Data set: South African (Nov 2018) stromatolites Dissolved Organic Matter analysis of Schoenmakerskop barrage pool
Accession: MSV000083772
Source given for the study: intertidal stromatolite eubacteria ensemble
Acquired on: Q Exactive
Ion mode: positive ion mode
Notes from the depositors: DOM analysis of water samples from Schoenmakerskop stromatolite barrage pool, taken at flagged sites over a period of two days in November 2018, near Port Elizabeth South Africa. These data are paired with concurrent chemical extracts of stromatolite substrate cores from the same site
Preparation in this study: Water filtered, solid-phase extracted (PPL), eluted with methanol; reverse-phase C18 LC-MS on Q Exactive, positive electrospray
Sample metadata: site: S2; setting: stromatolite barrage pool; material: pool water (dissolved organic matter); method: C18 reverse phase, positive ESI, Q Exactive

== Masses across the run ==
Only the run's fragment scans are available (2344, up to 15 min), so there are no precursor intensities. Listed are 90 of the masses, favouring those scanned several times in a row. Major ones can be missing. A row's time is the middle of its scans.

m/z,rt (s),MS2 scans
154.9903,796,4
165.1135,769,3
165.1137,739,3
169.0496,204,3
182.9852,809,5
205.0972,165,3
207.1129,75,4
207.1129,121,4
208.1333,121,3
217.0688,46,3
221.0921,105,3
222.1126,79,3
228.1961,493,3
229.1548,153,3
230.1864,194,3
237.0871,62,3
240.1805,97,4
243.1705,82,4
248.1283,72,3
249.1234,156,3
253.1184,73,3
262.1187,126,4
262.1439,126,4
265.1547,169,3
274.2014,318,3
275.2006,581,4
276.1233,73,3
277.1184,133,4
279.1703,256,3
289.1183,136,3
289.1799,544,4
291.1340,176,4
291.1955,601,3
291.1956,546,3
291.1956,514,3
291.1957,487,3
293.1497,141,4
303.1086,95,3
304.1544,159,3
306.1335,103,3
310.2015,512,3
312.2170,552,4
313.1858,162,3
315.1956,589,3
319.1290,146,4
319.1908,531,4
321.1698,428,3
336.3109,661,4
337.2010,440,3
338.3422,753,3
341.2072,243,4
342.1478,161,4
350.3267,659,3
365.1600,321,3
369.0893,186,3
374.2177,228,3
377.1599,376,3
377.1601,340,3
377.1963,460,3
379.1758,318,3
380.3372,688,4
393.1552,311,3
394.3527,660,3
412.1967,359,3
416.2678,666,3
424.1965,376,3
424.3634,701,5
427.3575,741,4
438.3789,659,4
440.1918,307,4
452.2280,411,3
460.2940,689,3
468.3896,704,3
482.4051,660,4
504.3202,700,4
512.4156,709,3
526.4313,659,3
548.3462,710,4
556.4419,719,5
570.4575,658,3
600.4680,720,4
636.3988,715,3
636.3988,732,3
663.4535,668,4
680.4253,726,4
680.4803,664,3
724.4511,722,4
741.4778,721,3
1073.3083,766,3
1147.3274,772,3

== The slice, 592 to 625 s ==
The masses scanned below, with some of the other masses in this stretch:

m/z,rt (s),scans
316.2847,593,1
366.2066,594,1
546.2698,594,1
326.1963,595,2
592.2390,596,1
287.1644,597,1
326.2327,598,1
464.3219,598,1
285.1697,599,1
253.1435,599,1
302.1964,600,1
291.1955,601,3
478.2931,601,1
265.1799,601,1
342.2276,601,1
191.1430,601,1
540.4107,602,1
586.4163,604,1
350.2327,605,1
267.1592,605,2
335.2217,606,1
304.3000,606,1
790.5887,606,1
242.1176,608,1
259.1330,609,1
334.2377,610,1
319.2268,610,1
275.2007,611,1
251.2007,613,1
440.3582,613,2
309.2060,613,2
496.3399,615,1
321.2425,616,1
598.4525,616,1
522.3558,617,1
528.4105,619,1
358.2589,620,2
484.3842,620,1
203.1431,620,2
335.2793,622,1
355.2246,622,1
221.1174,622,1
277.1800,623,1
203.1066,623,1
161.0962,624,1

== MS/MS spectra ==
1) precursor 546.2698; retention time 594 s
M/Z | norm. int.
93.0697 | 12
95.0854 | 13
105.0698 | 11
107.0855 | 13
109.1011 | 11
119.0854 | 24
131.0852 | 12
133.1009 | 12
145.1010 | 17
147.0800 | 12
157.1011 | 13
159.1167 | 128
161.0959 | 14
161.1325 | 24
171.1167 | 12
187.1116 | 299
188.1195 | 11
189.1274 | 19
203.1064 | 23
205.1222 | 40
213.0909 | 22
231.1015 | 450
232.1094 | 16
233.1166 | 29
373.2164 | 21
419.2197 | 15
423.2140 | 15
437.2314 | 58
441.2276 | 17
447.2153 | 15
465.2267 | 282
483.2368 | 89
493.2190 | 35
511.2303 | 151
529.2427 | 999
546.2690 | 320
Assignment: Likely formula C29H36O9 ([M+NH4]+, ion C29H40NO9+). Confidence 0.82.
Peaks:
546.2690: C29H40NO9+ precursor
529.2427: C29H37O9+ (NH3 lost)
483.2368: C28H35O7+ (CH5NO2 lost)
465.2267: C28H33O6+
437.2314: C27H33O5+ (C2H7NO4 lost)
231.1015: C14H15O3+
187.1116: C13H15O+
159.1167: C12H15+

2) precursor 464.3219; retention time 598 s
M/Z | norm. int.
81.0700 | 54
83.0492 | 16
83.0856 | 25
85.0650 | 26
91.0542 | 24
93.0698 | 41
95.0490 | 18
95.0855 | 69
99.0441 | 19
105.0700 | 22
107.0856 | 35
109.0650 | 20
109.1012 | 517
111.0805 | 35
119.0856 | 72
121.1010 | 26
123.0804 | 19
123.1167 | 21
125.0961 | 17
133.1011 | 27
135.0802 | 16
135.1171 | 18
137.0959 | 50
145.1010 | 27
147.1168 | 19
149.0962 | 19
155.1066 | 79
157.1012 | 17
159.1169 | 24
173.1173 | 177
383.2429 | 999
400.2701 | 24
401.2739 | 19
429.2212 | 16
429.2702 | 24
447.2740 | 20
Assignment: Likely formula C23H42O8 ([M+NH4]+, ion C23H46NO8+). Confidence 0.96.
Peaks:
383.2429: C21H35O6+
173.1173: C9H17O3+
155.1066: C9H15O2+
137.0959: C9H13O+
119.0856: C9H11+
109.1012: C8H13+
95.0855: C7H11+
93.0698: C7H9+
81.0700: C6H9+

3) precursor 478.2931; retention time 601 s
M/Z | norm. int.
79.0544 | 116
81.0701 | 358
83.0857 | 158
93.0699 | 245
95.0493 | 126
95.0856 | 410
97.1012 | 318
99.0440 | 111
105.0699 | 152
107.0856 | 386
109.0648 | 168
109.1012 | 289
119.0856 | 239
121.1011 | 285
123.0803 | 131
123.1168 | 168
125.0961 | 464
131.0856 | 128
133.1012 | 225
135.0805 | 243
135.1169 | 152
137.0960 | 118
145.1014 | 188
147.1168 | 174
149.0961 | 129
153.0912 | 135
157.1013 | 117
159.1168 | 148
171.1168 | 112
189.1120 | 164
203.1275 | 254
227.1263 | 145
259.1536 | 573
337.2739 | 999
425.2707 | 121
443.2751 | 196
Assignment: LPE 18:2, C23H44NO7P, [M+H]+; lysophosphatidylethanolamine by its class-specific fragments.
Peaks:
337.2739: C21H37O3+ (C2H8NO4P lost)
203.1275: C10H19O4+
189.1120: C9H17O4+
171.1168: C13H15+
159.1168: C12H15+
157.1013: C12H13+
153.0912: C9H13O2+
149.0961: C10H13O+
147.1168: C11H15+
145.1014: C11H13+
137.0960: C9H13O+
135.1169: C10H15+
135.0805: C9H11O+
133.1012: C10H13+
131.0856: C10H11+
125.0961: C8H13O+
123.1168: C9H15+
123.0803: C8H11O+
119.0856: C9H11+
109.1012: C8H13+
109.0648: C7H9O+
107.0856: C8H11+
105.0699: C8H9+
99.0440: C5H7O2+
97.1012: C7H13+
95.0856: C7H11+
95.0493: C6H7O+
93.0699: C7H9+
83.0857: C6H11+
81.0701: C6H9+
79.0544: C6H7+

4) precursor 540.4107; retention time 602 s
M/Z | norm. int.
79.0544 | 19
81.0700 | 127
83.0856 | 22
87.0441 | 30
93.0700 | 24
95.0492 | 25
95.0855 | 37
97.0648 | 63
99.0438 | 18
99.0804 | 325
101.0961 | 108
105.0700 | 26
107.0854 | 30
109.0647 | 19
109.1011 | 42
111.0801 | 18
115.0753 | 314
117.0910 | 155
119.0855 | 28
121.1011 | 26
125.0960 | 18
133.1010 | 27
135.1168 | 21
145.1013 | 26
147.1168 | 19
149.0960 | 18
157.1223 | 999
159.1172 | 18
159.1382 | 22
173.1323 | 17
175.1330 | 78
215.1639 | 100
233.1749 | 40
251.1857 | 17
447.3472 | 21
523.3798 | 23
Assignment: Likely formula C27H54O9 ([M+NH4]+, ion C27H58NO9+). Confidence 0.95.
Chance of each structure for C27H54O9 [M+NH4]+:
C=CCOCC(C)OCC(C)OCC(C)OCC(C)OCC(C)OCC(C)OCC(C)OCC(C)O (in silico) 20%
other 80%
Peaks:
233.1749: C12H25O4+
215.1639: C12H23O3+
175.1330: C9H19O3+
157.1223: C9H17O2+
117.0910: C6H13O2+
115.0753: C6H11O2+
109.1011: C8H13+
101.0961: C6H13O+
99.0804: C6H11O+
97.0648: C6H9O+
81.0700: C6H9+

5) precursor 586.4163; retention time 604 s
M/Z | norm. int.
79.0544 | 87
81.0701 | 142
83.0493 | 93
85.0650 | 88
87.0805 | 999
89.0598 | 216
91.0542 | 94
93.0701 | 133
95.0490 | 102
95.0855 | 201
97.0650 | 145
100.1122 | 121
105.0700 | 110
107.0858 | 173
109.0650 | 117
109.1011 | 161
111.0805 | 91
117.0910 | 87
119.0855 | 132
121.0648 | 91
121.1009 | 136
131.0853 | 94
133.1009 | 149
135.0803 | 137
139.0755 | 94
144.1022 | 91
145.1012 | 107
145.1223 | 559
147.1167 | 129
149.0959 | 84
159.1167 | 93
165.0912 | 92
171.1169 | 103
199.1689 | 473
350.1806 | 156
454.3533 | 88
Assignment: Tentative formulas, best first: C28H60NO11+, score 0.58. If C28H60NO11+: fragments: 454.3533 C26H48NO5+, 199.1689 C12H23O2+, 171.1169 C13H15+, 165.0912 C10H13O2+, 159.1167 C12H15+, 149.0959 C10H13O+, 147.1167 C11H15+, 145.1223 C8H17O2+, 145.1012 C11H13+, 139.0755 C8H11O2+, 135.0803 C9H11O+, 133.1009 C10H13+, 131.0853 C10H11+, 121.0648 C8H9O+, 119.0855 C9H11+, 117.0910 C6H13O2+, 111.0805 C7H11O+, 109.1011 C8H13+, 109.0650 C7H9O+, 107.0858 C8H11+, 105.0700 C8H9+, 97.0650 C6H9O+, 95.0855 C7H11+, 95.0490 C6H7O+, 93.0701 C7H9+, 91.0542 C7H7+, 89.0598 C4H9O2+, 87.0805 C5H11O+, 85.0650 C5H9O+, 83.0493 C5H7O+, 81.0701 C6H9+, 79.0544 C6H7+. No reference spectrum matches.

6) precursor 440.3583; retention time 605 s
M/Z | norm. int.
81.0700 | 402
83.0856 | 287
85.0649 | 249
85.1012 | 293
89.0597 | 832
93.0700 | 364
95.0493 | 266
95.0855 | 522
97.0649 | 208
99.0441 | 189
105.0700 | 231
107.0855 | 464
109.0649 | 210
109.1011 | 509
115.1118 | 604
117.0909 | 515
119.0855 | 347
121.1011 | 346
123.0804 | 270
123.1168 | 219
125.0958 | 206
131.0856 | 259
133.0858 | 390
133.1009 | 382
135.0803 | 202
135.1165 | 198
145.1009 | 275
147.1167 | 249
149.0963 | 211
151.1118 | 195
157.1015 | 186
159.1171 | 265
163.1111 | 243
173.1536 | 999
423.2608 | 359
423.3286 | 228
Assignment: Likely formula C22H46O7 ([M+NH4]+, ion C22H50NO7+). A better scan would help confirm this. Confidence 0.93.
Chance of each structure for C22H46O7 [M+NH4]+:
CCCCCCCCCCOCCOCCOCCOCCOCCOCCO 41%
CC(C)CCCCCCCOCCOCCOCCOCCOCCOCCO 5%
other 54%
Peaks:
173.1536: C10H21O2+
163.1111: C11H15O+
159.1171: C12H15+
157.1015: C12H13+
151.1118: C10H15O+
149.0963: C10H13O+
147.1167: C11H15+
145.1009: C11H13+
135.1165: C10H15+
135.0803: C9H11O+
133.1009: C10H13+
133.0858: C6H13O3+
131.0856: C10H11+
125.0958: C8H13O+
123.1168: C9H15+
123.0804: C8H11O+
119.0855: C9H11+
117.0909: C6H13O2+
115.1118: C7H15O+
109.1011: C8H13+
109.0649: C7H9O+
107.0855: C8H11+
105.0700: C8H9+
99.0441: C5H7O2+
97.0649: C6H9O+
95.0855: C7H11+
95.0493: C6H7O+
93.0700: C7H9+
89.0597: C4H9O2+
85.1012: C6H13+
85.0649: C5H9O+
83.0856: C6H11+
81.0700: C6H9+

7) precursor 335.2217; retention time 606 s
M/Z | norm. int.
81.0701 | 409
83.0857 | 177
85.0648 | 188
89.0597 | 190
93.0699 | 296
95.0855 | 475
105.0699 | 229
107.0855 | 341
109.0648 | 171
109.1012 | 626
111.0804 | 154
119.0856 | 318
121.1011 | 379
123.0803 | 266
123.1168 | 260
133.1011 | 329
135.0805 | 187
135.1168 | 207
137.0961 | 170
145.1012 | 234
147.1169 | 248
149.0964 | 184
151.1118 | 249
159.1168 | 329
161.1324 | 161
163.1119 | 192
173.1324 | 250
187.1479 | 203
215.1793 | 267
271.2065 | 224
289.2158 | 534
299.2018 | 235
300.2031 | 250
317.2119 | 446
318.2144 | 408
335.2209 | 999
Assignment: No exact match. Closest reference: 6-Oxocativic acid, CC1=CC(=O)C2C(C)(C)CCCC2(C)C1CCC(C)CC(=O)O ([M+H]+ 321.2424), shifted by +13.9793 (+O -H2). Formula C20H30O4, [M+H]+. The scaffold is a hypothesis.
Peaks:
335.2209: C20H31O4+ precursor
317.2119: C20H29O3+ (H2O lost)
289.2158: C19H29O2+ (CH2O2 lost)
187.1479: C14H19+ (C6H12O4 lost)
173.1324: C13H17+ (C7H14O4 lost)
163.1119: C11H15O+ (C9H16O3 lost)
161.1324: C12H17+ (C8H14O4 lost)
159.1168: C12H15+ (C8H16O4 lost)
151.1118: C10H15O+ (C10H16O3 lost)
149.0964: C10H13O+ (C10H18O3 lost)
147.1169: C11H15+ (C9H16O4 lost)
145.1012: C11H13+ (C9H18O4 lost)
137.0961: C9H13O+ (C11H18O3 lost)
135.1168: C10H15+
135.0805: C9H11O+
133.1011: C10H13+
123.1168: C9H15+
123.0803: C8H11O+
119.0856: C9H11+
109.1012: C8H13+
109.0648: C7H9O+
107.0855: C8H11+
105.0699: C8H9+
95.0855: C7H11+
93.0699: C7H9+
83.0857: C6H11+
81.0701: C6H9+

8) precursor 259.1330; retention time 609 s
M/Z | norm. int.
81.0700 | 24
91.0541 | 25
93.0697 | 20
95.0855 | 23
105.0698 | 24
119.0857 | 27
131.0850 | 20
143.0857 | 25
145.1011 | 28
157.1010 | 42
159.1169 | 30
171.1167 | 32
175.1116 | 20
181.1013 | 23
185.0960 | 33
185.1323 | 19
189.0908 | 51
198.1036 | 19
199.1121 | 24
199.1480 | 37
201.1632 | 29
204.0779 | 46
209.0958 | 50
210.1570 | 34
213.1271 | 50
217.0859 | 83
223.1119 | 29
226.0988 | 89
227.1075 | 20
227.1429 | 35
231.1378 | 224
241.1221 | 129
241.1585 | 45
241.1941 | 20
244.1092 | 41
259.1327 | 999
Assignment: The ion is C16H19O3+. Confidence 1.00.
Peaks:
259.1327: C16H19O3+ precursor
244.1092: C15H16O3+•
241.1221: C16H17O2+ (H2O lost)
231.1378: C15H19O2+ (CO lost)
227.1075: C15H15O2+ (CH4O lost)
226.0988: C15H14O2+•
223.1119: C16H15O+ (2 H2O lost)
217.0859: C13H13O3+ (C3H6 lost)
213.1271: C15H17O+ (CH2O2 lost)
209.0958: C15H13O+
204.0779: C12H12O3+•
199.1121: C14H15O+ (C2H4O2 lost)
189.0908: C12H13O2+ (C4H6O lost)
185.1323: C14H17+ (C2H2O3 lost)
185.0960: C13H13O+ (C3H6O2 lost)
181.1013: C14H13+ (C2H6O3 lost)
175.1116: C12H15O+ (C4H4O2 lost)
171.1167: C13H15+ (C3H4O3 lost)
159.1169: C12H15+ (C4H4O3 lost)
157.1010: C12H13+ (C4H6O3 lost)
145.1011: C11H13+ (C5H6O3 lost)
143.0857: C11H11+ (C5H8O3 lost)
131.0850: C10H11+ (C6H8O3 lost)
119.0857: C9H11+ (C7H8O3 lost)
105.0698: C8H9+ (C8H10O3 lost)
95.0855: C7H11+ (C9H8O3 lost)
93.0697: C7H9+ (C9H10O3 lost)
91.0541: C7H7+ (C9H12O3 lost)
81.0700: C6H9+ (C10H10O3 lost)

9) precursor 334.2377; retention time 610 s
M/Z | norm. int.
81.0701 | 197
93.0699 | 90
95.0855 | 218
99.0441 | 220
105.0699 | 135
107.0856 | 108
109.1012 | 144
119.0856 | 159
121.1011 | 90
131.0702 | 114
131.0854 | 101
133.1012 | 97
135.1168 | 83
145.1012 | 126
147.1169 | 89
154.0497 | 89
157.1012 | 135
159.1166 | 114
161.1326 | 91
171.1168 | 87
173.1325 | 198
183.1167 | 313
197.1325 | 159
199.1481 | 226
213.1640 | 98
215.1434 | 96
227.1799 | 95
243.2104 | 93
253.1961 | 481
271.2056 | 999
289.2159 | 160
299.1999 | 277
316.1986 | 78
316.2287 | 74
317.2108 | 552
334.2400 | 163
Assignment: Likely formula C20H28O3 ([M+NH4]+, ion C20H32NO3+). Confidence 0.90.
Peaks:
334.2400: C20H32NO3+ precursor
317.2108: C20H29O3+ (NH3 lost)
299.1999: C20H27O2+ (H2O + NH3 lost)
289.2159: C19H29O2+ (CH3NO lost)
271.2056: C19H27O+ (CH5NO2 lost)
243.2104: C18H27+ (C2H5NO3 lost)
227.1799: C17H23+ (C3H9NO3 lost)
215.1434: C15H19O+ (C5H13NO2 lost)
213.1640: C16H21+ (C4H11NO3 lost)
199.1481: C15H19+ (C5H13NO3 lost)
183.1167: C14H15+
173.1325: C13H17+ (C7H15NO3 lost)
171.1168: C13H15+ (C7H17NO3 lost)
161.1326: C12H17+ (C8H15NO3 lost)
159.1166: C12H15+ (C8H17NO3 lost)
157.1012: C12H13+ (C8H19NO3 lost)
154.0497: C7H8NO3+ (C13H24 lost)
147.1169: C11H15+ (C9H17NO3 lost)
145.1012: C11H13+ (C9H19NO3 lost)
135.1168: C10H15+ (C10H17NO3 lost)
133.1012: C10H13+
131.0854: C10H11+
131.0702: C6H11O3+
119.0856: C9H11+
109.1012: C8H13+
107.0856: C8H11+
105.0699: C8H9+
99.0441: C5H7O2+
95.0855: C7H11+
93.0699: C7H9+
81.0701: C6H9+

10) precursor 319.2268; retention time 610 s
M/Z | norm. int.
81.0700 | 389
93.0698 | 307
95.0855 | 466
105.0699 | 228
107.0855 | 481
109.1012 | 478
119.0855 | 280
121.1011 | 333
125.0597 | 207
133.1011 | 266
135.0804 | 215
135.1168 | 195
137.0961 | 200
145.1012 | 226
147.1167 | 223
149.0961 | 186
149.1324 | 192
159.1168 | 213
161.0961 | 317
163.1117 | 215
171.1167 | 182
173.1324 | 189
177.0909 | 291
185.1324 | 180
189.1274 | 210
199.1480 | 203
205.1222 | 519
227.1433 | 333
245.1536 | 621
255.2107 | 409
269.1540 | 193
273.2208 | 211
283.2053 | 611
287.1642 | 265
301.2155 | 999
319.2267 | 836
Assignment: The ion is C20H31O3+. Confidence 1.00.
Peaks:
319.2267: C20H31O3+ precursor
301.2155: C20H29O2+ (H2O lost)
283.2053: C20H27O+ (2 H2O lost)
273.2208: C19H29O+ (CH2O2 lost)
255.2107: C19H27+ (CH2O2 + H2O lost)
245.1536: C16H21O2+ (C4H10O lost)
205.1222: C13H17O2+ (C7H14O lost)
199.1480: C15H19+ (C5H12O3 lost)
189.1274: C13H17O+ (C7H14O2 lost)
185.1324: C14H17+ (C6H14O3 lost)
177.0909: C11H13O2+ (C9H18O lost)
173.1324: C13H17+ (C7H14O3 lost)
171.1167: C13H15+ (C7H16O3 lost)
163.1117: C11H15O+ (C9H16O2 lost)
161.0961: C11H13O+ (C9H18O2 lost)
159.1168: C12H15+ (C8H16O3 lost)
149.1324: C11H17+ (C9H14O3 lost)
149.0961: C10H13O+ (C10H18O2 lost)
147.1167: C11H15+ (C9H16O3 lost)
145.1012: C11H13+ (C9H18O3 lost)
137.0961: C9H13O+ (C11H18O2 lost)
135.1168: C10H15+ (C10H16O3 lost)
135.0804: C9H11O+ (C11H20O2 lost)
133.1011: C10H13+ (C10H18O3 lost)
125.0597: C7H9O2+ (C13H22O lost)
119.0855: C9H11+
109.1012: C8H13+
107.0855: C8H11+
105.0699: C8H9+
95.0855: C7H11+
93.0698: C7H9+
81.0700: C6H9+

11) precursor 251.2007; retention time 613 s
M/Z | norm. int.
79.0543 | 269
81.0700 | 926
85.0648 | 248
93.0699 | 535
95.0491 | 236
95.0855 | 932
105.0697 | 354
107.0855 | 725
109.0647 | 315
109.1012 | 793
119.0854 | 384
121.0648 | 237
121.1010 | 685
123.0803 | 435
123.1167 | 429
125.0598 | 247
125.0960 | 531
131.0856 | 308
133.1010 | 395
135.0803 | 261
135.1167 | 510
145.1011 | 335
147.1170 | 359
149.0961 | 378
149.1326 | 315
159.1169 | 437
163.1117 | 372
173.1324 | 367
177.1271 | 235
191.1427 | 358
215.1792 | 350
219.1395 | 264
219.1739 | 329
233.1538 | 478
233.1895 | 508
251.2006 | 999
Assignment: The ion is C16H27O2+. Confidence 1.00.
Peaks:
251.2006: C16H27O2+ precursor
233.1895: C16H25O+ (H2O lost)
219.1739: C15H23O+ (CH4O lost)
215.1792: C16H23+ (2 H2O lost)
191.1427: C13H19O+ (C3H8O lost)
177.1271: C12H17O+ (C4H10O lost)
173.1324: C13H17+
163.1117: C11H15O+ (C5H12O lost)
149.1326: C11H17+ (C5H10O2 lost)
149.0961: C10H13O+ (C6H14O lost)
147.1170: C11H15+ (C5H12O2 lost)
135.1167: C10H15+ (C6H12O2 lost)
135.0803: C9H11O+ (C7H16O lost)
133.1010: C10H13+ (C6H14O2 lost)
131.0856: C10H11+
125.0960: C8H13O+ (C8H14O lost)
125.0598: C7H9O2+ (C9H18 lost)
123.1167: C9H15+ (C7H12O2 lost)
123.0803: C8H11O+ (C8H16O lost)
121.0648: C8H9O+ (C8H18O lost)
119.0854: C9H11+ (C7H16O2 lost)
109.1012: C8H13+ (C8H14O2 lost)
109.0647: C7H9O+ (C9H18O lost)
107.0855: C8H11+ (C8H16O2 lost)
105.0697: C8H9+ (C8H18O2 lost)
95.0855: C7H11+ (C9H16O2 lost)
95.0491: C6H7O+ (C10H20O lost)
93.0699: C7H9+ (C9H18O2 lost)
85.0648: C5H9O+ (C11H18O lost)
81.0700: C6H9+ (C10H18O2 lost)
79.0543: C6H7+ (C10H20O2 lost)

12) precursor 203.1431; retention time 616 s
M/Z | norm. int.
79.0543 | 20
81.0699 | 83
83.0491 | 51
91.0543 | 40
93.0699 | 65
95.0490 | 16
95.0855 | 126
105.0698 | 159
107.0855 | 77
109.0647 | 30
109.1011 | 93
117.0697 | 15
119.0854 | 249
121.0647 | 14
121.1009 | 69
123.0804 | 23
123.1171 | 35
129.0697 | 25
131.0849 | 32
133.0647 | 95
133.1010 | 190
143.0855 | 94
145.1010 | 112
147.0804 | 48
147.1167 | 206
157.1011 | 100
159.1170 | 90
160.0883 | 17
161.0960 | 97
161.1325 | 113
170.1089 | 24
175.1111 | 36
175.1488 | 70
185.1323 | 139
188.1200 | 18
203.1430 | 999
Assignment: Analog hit: 3-(2-methylpropyl)-3a,4,5,6-tetrahydro-2-benzofuran-1(3h)-one | CC(C)CC1OC(=O)C2=CCCCC21 | [M+H-H2O]+ | delta +26.0157 | +C2H2. Ion formula C14H19O+. Suggests C2H2 more (two carbons and a double bond). The formula is firmer than the structure.
Peaks:
203.1430: C14H19O+ precursor
185.1323: C14H17+ (H2O lost)
175.1488: C13H19+ (CO lost)
175.1111: C12H15O+ (C2H4 lost)
161.1325: C12H17+ (C2H2O lost)
161.0960: C11H13O+ (C3H6 lost)
159.1170: C12H15+ (C2H4O lost)
157.1011: C12H13+ (C2H6O lost)
147.1167: C11H15+ (C3H4O lost)
147.0804: C10H11O+ (C4H8 lost)
145.1010: C11H13+ (C3H6O lost)
143.0855: C11H11+ (C3H8O lost)
133.1010: C10H13+ (C4H6O lost)
133.0647: C9H9O+ (C5H10 lost)
131.0849: C10H11+ (C4H8O lost)
129.0697: C10H9+ (C4H10O lost)
123.0804: C8H11O+ (C6H8 lost)
121.0647: C8H9O+ (C6H10 lost)
119.0854: C9H11+ (C5H8O lost)
117.0697: C9H9+ (C5H10O lost)
109.1011: C8H13+ (C6H6O lost)
109.0647: C7H9O+ (C7H10 lost)
107.0855: C8H11+ (C6H8O lost)
105.0698: C8H9+ (C6H10O lost)
95.0855: C7H11+ (C7H8O lost)
95.0490: C6H7O+ (C8H12 lost)
93.0699: C7H9+ (C7H10O lost)
91.0543: C7H7+ (C7H12O lost)
83.0491: C5H7O+ (C9H12 lost)
81.0699: C6H9+ (C8H10O lost)
79.0543: C6H7+ (C8H12O lost)

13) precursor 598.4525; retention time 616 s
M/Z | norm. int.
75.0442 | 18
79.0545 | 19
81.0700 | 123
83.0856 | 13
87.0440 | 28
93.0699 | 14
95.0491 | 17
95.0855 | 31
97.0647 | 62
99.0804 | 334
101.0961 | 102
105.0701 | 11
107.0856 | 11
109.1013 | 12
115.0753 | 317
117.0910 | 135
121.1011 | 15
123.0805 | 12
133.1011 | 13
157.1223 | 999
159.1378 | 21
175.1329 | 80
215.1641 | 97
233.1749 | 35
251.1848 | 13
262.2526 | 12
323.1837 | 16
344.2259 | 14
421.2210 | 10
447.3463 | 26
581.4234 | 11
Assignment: Likely formula C30H60O10 ([M+NH4]+, ion C30H64NO10+). Confidence 0.90.
Chance of each structure for C30H60O10 [M+NH4]+:
C=CCOCC(C)OCC(C)OCC(C)OCC(C)OCC(C)OCC(C)OCC(C)OCC(C)OCC(C)O (in silico) 16%
C=CCOC(C)COC(C)COC(C)COC(C)COC(C)COC(C)COC(C)COC(C)COC(C)CO (in silico) 4%
1,5,9,13,17,21,25,29,33,37-decaoxacyclotetracontane, C1COCCCOCCCOCCCOCCCOCCCOCCCOCCCOCCCOCCCOC1 3%
other 77%
Peaks:
215.1641: C12H23O3+
175.1329: C9H19O3+
157.1223: C9H17O2+
117.0910: C6H13O2+
115.0753: C6H11O2+
101.0961: C6H13O+
99.0804: C6H11O+
97.0647: C6H9O+
81.0700: C6H9+

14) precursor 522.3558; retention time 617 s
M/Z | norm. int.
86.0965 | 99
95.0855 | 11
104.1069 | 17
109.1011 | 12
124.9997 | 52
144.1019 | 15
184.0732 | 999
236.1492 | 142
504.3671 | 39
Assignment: The ion is C26H53NO7P+. Confidence 1.00.
Peaks:
184.0732: C5H15NO4P+
124.9997: C2H6O4P+
86.0965: C5H12N+

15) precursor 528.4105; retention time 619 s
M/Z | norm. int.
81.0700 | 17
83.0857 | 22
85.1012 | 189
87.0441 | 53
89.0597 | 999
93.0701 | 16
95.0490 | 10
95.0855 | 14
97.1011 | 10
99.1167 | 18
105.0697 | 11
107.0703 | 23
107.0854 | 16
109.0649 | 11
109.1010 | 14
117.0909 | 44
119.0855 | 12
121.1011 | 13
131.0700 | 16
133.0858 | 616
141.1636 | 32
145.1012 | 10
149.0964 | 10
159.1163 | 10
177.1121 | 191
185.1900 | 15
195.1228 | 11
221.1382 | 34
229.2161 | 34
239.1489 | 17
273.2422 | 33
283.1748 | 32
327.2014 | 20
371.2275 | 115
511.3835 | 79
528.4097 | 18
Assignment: Likely formula C26H54O9 ([M+NH4]+, ion C26H58NO9+). Confidence 1.00.
Chance of each structure for C26H54O9 [M+NH4]+:
CCCCCCCCCCOCCOCCOCCOCCOCCOCCOCCOCCO 46%
CC(C)CCCCCCCOCCOCCOCCOCCOCCOCCOCCOCCO 5%
other 49%
Peaks:
528.4097: C26H58NO9+ precursor
511.3835: C26H55O9+ (NH3 lost)
371.2275: C16H35O9+ (C10H23N lost)
177.1121: C8H17O4+
133.0858: C6H13O3+
117.0909: C6H13O2+
89.0597: C4H9O2+
87.0441: C4H7O2+
85.1012: C6H13+

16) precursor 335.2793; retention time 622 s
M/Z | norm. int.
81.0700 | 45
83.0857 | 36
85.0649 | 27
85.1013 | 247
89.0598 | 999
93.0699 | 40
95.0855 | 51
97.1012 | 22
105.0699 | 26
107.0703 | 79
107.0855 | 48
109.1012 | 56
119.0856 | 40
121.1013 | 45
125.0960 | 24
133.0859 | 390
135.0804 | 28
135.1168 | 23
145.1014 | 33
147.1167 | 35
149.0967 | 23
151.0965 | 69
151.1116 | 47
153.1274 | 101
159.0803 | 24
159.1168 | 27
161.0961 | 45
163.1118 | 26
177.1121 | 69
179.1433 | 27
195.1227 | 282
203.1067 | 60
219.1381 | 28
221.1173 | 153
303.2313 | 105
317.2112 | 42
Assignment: Likely formula C18H38O5 ([M+H]+, ion C18H39O5+). Confidence 0.95.
Peaks:
195.1227: C8H19O5+ (C10H20 lost)
153.1274: C10H17O+
151.1116: C10H15O+
151.0965: C6H15O4+ (C12H24O lost)
109.1012: C8H13+
107.0855: C8H11+
107.0703: C4H11O3+
95.0855: C7H11+
93.0699: C7H9+
85.1013: C6H13+
81.0700: C6H9+

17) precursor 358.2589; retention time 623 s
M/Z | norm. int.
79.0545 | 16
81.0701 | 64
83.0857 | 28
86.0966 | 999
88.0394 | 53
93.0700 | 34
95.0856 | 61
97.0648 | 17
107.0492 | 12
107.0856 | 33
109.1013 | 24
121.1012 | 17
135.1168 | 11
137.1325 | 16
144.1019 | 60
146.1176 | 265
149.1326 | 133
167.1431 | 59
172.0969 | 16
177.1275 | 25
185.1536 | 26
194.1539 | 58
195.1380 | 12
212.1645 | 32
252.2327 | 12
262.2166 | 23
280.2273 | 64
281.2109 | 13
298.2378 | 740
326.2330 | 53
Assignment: The ion is C19H36NO5+. Confidence 0.95.
Peaks:
326.2330: C18H32NO4+ (CH4O lost)
298.2378: C17H32NO3+ (C2H4O2 lost)
280.2273: C17H30NO2+ (C2H6O3 lost)
194.1539: C12H20NO+ (C7H16O4 lost)
167.1431: C11H19O+ (C8H17NO4 lost)
149.1326: C11H17+
146.1176: C7H16NO2+
144.1019: C7H14NO2+
95.0856: C7H11+
88.0394: C3H6NO2+
86.0966: C5H12N+
81.0701: C6H9+

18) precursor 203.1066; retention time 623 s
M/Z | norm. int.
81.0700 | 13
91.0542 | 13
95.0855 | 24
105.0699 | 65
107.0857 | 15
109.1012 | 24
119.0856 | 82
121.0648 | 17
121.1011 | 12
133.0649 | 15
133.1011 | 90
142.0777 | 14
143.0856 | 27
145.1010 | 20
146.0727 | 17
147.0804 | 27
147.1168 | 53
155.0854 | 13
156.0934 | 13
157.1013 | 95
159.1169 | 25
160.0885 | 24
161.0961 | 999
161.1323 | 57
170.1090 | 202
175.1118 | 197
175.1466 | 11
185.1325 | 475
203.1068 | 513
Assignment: The ion is C13H15O2+. Confidence 1.00.
Peaks:
203.1068: C13H15O2+ precursor
175.1118: C12H15O+ (CO lost)
161.0961: C11H13O+ (C2H2O lost)
157.1013: C12H13+ (CH2O2 lost)
147.1168: C11H15+ (C2O2 lost)
133.1011: C10H13+ (C3H2O2 lost)
119.0856: C9H11+ (C4H4O2 lost)
105.0699: C8H9+ (C5H6O2 lost)

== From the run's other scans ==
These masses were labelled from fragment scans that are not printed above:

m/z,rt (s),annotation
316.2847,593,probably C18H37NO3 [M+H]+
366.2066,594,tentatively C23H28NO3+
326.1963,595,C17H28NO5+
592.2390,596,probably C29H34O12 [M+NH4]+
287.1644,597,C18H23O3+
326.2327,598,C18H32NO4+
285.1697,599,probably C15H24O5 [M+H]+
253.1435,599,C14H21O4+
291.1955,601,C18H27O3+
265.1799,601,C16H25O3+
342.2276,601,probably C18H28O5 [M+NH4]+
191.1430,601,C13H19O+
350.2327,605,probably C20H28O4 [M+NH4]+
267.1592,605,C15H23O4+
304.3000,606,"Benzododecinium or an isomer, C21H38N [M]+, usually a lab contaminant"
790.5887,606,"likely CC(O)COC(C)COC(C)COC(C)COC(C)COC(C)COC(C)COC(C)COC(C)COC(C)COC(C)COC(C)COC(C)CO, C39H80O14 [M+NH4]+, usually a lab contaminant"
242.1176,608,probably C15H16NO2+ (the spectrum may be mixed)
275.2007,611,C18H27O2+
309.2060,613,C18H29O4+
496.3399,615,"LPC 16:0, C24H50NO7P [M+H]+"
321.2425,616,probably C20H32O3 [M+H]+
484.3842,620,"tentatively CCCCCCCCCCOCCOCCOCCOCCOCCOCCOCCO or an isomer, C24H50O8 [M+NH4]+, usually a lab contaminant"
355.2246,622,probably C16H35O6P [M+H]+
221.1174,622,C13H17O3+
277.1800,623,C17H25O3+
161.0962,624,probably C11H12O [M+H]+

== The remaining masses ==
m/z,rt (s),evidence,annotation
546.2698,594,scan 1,probably C29H36O9 [M+NH4]+
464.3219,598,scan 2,probably C23H42O8 [M+NH4]+
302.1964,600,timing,probably [M+NH4]+ of the molecule that gives 285.1697 (C15H24O5)
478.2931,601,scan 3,"LPE 18:2, C23H44NO7P [M+H]+"
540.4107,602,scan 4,probably C27H54O9 [M+NH4]+
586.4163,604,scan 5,unknown
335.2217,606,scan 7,probably C20H30O4 [M+H]+
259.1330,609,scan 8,C16H19O3+
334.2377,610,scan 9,probably C20H28O3 [M+NH4]+
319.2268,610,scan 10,C20H31O3+
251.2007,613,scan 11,C16H27O2+
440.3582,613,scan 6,"probably C22H46O7 [M+NH4]+, in a PEG-type series, so probably a contaminant"
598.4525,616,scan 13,probably C30H60O10 [M+NH4]+
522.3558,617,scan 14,C26H53NO7P+
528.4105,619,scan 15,"probably C26H54O9 [M+NH4]+, in a PEG-type series, so probably a contaminant"
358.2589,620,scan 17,C19H36NO5+
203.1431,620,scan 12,C14H19O+
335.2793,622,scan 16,probably C18H38O5 [M+H]+
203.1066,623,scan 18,C13H15O2+

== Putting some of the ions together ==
- At 599 s, 2 masses probably come from one molecule, C15H24O5: 285.1697 [M+H]+ and 302.1964 [M+NH4]+.